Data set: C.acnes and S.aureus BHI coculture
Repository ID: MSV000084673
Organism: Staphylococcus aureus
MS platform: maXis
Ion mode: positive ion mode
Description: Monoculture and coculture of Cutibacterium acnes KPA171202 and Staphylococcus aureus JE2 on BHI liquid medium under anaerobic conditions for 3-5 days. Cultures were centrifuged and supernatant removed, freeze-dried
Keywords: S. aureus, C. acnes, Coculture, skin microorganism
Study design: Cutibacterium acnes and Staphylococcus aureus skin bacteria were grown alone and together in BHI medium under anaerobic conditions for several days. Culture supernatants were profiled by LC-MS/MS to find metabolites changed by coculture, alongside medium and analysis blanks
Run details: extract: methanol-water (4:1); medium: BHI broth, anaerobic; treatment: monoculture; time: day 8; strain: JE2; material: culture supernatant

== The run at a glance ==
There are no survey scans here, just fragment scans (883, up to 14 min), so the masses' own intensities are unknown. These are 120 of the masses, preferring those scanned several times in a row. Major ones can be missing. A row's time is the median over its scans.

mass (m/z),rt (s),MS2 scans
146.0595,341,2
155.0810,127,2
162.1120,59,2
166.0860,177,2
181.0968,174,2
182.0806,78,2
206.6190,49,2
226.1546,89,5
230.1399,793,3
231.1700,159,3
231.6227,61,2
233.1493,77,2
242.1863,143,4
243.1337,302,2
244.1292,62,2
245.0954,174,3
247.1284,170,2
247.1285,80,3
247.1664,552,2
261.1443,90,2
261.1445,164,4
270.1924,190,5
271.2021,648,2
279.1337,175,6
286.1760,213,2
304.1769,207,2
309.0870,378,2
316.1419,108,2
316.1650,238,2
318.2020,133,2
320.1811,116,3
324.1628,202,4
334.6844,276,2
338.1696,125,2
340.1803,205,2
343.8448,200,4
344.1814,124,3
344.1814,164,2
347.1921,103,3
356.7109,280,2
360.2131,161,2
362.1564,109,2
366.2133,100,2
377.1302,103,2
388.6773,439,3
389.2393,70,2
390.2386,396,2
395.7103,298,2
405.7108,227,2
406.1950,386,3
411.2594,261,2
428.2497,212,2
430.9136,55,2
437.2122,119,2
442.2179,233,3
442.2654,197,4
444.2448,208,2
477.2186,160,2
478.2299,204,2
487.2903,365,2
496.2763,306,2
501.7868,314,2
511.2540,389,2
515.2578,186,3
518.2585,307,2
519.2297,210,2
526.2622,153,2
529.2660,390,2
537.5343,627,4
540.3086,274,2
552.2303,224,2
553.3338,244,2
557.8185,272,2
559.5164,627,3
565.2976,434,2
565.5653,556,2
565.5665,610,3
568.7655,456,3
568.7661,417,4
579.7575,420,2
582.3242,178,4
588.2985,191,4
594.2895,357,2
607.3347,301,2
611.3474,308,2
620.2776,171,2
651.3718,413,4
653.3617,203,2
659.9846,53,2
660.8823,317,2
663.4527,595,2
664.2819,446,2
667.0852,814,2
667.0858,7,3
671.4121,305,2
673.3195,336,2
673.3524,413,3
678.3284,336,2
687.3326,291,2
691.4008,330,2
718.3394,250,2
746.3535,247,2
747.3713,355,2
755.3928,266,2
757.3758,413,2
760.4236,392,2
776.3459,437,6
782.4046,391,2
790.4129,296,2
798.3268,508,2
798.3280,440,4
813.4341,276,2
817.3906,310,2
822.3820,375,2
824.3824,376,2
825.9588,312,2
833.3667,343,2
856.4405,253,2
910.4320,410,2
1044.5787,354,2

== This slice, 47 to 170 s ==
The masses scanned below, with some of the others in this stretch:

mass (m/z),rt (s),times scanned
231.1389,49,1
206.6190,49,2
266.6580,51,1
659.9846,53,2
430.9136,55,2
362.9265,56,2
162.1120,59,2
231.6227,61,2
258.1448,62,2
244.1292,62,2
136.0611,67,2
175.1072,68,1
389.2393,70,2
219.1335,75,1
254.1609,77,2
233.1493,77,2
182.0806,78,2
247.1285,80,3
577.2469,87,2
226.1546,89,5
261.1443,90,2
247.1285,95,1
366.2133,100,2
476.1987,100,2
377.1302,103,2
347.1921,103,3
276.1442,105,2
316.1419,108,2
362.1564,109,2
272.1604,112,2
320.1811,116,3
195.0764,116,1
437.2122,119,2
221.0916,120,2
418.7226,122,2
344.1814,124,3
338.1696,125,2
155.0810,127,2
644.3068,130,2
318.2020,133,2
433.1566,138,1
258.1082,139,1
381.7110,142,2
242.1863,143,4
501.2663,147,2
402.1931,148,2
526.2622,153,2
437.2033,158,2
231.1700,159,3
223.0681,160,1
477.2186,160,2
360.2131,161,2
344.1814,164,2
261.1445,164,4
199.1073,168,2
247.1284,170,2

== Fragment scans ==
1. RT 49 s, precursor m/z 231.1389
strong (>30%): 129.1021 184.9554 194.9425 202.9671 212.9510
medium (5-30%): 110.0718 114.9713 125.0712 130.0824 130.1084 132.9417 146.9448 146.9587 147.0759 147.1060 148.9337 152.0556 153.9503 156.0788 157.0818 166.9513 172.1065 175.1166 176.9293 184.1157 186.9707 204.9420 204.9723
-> Formula: undetermined. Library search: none.

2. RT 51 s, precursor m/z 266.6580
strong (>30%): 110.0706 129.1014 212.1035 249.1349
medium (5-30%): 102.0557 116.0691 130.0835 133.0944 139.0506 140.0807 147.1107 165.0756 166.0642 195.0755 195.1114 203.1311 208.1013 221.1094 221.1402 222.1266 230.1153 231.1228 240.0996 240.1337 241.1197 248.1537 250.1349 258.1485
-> Formula: undetermined. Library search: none.

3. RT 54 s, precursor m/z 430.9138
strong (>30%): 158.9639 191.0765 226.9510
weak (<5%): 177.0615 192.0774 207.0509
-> Reads as salt cluster ion.

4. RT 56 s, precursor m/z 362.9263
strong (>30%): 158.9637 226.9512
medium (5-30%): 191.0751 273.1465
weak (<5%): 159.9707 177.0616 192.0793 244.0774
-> Reads as salt cluster ion.

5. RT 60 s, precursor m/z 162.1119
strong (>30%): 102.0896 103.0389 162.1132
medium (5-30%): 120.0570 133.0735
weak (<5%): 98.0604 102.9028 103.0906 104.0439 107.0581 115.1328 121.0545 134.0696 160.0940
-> Losses from the precursor: C3H9N to 103.0389, C2H4O2 to 102.0896. Best ion formula, uncertain: C7H16NO3+. This spectrum alone may not be enough to confirm it.

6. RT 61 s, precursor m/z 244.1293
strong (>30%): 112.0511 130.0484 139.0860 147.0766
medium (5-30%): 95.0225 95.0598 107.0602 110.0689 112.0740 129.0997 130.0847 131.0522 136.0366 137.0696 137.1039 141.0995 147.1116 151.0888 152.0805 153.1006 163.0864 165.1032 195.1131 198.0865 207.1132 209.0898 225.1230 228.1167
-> Losses from the precursor: C2H6O to 198.0865. [M+H]+ of C10H17N3O4; probably Pro-Gln, NC(=O)CCC(NC(=O)C1CCCN1)C(=O)O or a near isomer. Likely class: Carboxylic acids and derivatives. This scan alone may not settle the call.
Chance of each structure for C10H17N3O4 [M+H]+:
  Pro-Gln, NC(=O)CCC(NC(=O)C1CCCN1)C(=O)O 0.37
  not listed 0.63

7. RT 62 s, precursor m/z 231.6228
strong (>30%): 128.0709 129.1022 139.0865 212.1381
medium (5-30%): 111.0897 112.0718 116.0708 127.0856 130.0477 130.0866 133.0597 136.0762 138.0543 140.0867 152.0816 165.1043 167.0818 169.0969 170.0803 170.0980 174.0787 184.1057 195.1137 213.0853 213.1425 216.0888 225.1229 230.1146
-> Formula: undetermined. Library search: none.

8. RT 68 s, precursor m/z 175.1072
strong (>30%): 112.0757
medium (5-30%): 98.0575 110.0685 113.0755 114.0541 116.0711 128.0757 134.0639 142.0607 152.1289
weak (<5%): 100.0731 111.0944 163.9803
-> Best ion formula, uncertain: C7H15N2O3+. This scan alone may not settle the call.

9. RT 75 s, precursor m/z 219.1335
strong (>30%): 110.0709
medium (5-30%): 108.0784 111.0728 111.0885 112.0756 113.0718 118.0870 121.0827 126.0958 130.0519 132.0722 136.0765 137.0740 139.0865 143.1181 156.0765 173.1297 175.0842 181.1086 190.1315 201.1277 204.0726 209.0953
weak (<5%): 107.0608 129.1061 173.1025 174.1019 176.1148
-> Best ion formula, uncertain: C9H19N2O4+. This scan alone may not settle the call. Much of the strong signal is not assigned to this ion.

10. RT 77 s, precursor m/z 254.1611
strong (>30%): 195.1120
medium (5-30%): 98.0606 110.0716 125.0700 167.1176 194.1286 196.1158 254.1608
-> Assigned ions: 195.1120 C10H15N2O2+, 167.1176 C9H15N2O+. Tentatively Verpacamide A, NC(N)=NCCCC1NC(=O)C2CCCN2C1=O or a related isomer (C11H19N5O2, [M+H]+). Likely class: Carboxylic acids and derivatives.

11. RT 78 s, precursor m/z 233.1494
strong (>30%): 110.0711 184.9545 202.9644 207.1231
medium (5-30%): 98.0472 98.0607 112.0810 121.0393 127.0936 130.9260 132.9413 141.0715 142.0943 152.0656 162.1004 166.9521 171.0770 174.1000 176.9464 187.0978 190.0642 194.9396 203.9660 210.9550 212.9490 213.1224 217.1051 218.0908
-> Best ion formula, uncertain: C10H21N2O4+. This scan alone may not settle the call. Much of the strong signal is not assigned to this ion.

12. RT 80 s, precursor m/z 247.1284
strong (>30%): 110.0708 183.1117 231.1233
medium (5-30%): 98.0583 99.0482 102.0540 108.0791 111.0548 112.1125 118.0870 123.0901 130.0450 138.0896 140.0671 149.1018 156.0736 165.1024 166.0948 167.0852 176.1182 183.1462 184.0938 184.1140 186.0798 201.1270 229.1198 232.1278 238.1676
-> Losses from the precursor: CH2O2 + H2O to 183.1117. Assigned ions: 183.1117 C9H15N2O2+, 111.0548 C5H7N2O+, 102.0540 C4H8NO2+. C10H19N2O5+; most likely C10H18N2O5 as [M+H]+. No structure assigned.

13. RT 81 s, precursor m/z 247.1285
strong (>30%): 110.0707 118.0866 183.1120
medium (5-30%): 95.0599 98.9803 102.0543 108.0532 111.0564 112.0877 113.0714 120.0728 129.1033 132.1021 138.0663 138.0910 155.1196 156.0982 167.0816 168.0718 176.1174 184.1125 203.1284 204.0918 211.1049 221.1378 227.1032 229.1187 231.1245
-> Losses from the precursor: CH2O2 + H2O to 183.1120, C5H7NO3 to 118.0866. Best ion formula, uncertain: C10H19N2O5+. This scan alone may not settle the call.

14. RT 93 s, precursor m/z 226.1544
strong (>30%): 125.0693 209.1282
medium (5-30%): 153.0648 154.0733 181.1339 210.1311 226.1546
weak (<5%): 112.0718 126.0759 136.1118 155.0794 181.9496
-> Losses from the precursor: NH3 to 209.1282. Best ion formula, uncertain: C11H20N3O2+. This scan alone may not settle the call.

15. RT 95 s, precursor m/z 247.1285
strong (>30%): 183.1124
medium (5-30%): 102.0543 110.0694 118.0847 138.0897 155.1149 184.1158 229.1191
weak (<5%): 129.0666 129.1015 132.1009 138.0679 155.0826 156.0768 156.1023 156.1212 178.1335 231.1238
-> Losses from the precursor: CH2O2 + H2O to 183.1124, C5H7NO3 to 118.0847. C10H19N2O5+; most likely C10H18N2O5 as [M+H]+. No structure assigned. This scan alone may not settle the call.
Chance of each structure for C10H18N2O5 [M+H]+:
  gamma-glutamylvaline, CC(C)C(NC(=O)CCC(N)C(=O)O)C(=O)O 0.08
  H-glu-val-oh, CC(C)C(NC(=O)C(N)CCC(=O)O)C(=O)O 0.04
  not listed 0.88

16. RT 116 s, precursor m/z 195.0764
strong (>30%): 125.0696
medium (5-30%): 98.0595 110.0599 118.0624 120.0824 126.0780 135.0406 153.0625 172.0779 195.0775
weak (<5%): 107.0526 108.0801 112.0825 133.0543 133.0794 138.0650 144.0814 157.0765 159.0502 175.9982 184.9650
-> C9H11N2O3+; most likely C9H10N2O3 as [M+H]+. No structure assigned. This scan alone may not settle the call.

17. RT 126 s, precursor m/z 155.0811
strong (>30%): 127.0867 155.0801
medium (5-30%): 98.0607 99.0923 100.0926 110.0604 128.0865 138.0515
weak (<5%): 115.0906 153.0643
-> Losses from the precursor: CO to 127.0867, CH3NO to 110.0604. Composition C7H11N2O2+; not identified further. This scan alone may not settle the call.

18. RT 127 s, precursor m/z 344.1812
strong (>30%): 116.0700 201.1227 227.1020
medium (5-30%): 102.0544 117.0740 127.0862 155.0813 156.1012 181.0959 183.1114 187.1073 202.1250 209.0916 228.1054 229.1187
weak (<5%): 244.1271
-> Best ion formula, uncertain: C15H26N3O6+.

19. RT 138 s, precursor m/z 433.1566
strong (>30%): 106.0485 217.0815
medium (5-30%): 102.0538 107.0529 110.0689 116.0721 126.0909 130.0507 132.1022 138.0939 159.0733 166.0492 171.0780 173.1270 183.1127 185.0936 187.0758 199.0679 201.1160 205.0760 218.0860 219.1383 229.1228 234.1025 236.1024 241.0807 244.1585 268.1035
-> The ion at 217.0815 would be the monomer if this is a proton-bound dimer. By mass alone: 126.0909 C7H12NO+, 102.0538 C4H8NO2+. Formula: undetermined. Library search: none.

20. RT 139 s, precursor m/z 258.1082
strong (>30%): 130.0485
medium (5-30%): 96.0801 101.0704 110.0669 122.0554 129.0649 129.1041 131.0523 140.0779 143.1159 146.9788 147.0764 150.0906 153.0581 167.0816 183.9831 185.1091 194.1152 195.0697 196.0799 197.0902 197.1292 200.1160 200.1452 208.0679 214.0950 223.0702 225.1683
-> C10H16N3O5+; most likely C10H15N3O5 as [M+H]+. No structure assigned. Likely class: Carboxylic acids and derivatives.

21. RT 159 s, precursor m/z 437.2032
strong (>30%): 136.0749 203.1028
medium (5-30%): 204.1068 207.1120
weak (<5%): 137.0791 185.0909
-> Fragments: 207.1120 C11H15N2O2+, 136.0749 C8H10NO+. C20H29N4O7+; most likely C20H28N4O7 as [M+H]+. No structure assigned.

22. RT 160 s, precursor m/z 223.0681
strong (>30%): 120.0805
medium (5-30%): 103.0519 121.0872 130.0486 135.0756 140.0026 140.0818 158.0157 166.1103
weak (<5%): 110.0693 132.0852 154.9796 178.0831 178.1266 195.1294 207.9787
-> By mass alone: 130.0486 C5H8NO3+. Formula: undetermined. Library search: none.

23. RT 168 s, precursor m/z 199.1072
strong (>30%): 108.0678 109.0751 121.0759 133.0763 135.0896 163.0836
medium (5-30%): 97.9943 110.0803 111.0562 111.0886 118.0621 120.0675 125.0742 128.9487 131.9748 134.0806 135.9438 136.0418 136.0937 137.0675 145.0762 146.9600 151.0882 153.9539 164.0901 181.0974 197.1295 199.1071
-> Losses from the precursor: 3 H2O to 145.0762, CH2O2 + H2O to 135.0896. Best ion formula, uncertain: C9H15N2O3+. Another ion of the same compound would help confirm this.

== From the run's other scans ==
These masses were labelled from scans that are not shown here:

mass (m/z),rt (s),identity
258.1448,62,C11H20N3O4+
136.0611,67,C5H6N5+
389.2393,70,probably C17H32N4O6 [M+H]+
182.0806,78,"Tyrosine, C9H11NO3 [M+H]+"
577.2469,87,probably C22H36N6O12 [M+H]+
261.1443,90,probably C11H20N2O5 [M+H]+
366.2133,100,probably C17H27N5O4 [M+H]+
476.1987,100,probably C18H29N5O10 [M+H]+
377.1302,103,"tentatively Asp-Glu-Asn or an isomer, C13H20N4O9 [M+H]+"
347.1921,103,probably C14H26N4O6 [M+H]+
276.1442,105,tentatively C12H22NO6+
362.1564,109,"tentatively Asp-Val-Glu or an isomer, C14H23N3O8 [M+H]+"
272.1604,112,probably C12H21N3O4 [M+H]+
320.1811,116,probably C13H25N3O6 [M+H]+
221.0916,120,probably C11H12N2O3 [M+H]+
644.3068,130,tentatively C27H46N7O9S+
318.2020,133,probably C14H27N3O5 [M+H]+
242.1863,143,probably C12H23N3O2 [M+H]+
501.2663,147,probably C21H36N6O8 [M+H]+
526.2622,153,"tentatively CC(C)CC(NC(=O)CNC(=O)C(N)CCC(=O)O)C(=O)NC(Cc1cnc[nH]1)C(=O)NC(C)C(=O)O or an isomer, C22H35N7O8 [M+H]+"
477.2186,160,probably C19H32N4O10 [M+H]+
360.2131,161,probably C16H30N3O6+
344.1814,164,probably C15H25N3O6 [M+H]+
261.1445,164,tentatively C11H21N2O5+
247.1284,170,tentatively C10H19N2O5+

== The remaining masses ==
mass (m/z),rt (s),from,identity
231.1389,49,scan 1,no label
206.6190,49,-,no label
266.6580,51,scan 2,no label
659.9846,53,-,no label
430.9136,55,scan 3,probably a salt cluster ion
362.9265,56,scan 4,probably a salt cluster ion
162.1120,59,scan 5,tentatively C7H16NO3+
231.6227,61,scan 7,no label
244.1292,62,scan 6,"likely Pro-Gln or an isomer, C10H17N3O4 [M+H]+"
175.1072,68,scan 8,tentatively C7H15N2O3+
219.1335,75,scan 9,tentatively C9H19N2O4+ (the spectrum may be mixed)
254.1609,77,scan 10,"tentatively Verpacamide A or an isomer, C11H19N5O2 [M+H]+"
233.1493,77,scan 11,tentatively C10H21N2O4+ (the spectrum may be mixed)
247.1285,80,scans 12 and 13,probably C10H18N2O5 [M+H]+
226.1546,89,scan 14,tentatively C11H20N3O2+
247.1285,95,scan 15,probably C10H18N2O5 [M+H]+
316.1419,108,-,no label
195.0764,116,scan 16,probably C9H10N2O3 [M+H]+
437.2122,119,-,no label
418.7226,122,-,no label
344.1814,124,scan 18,tentatively C15H26N3O6+
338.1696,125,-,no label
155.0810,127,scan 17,probably C7H11N2O2+
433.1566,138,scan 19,no label
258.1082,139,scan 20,probably C10H15N3O5 [M+H]+
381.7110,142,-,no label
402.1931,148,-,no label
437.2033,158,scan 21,probably C20H28N4O7 [M+H]+
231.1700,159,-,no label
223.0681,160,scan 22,no label
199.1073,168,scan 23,tentatively C9H15N2O3+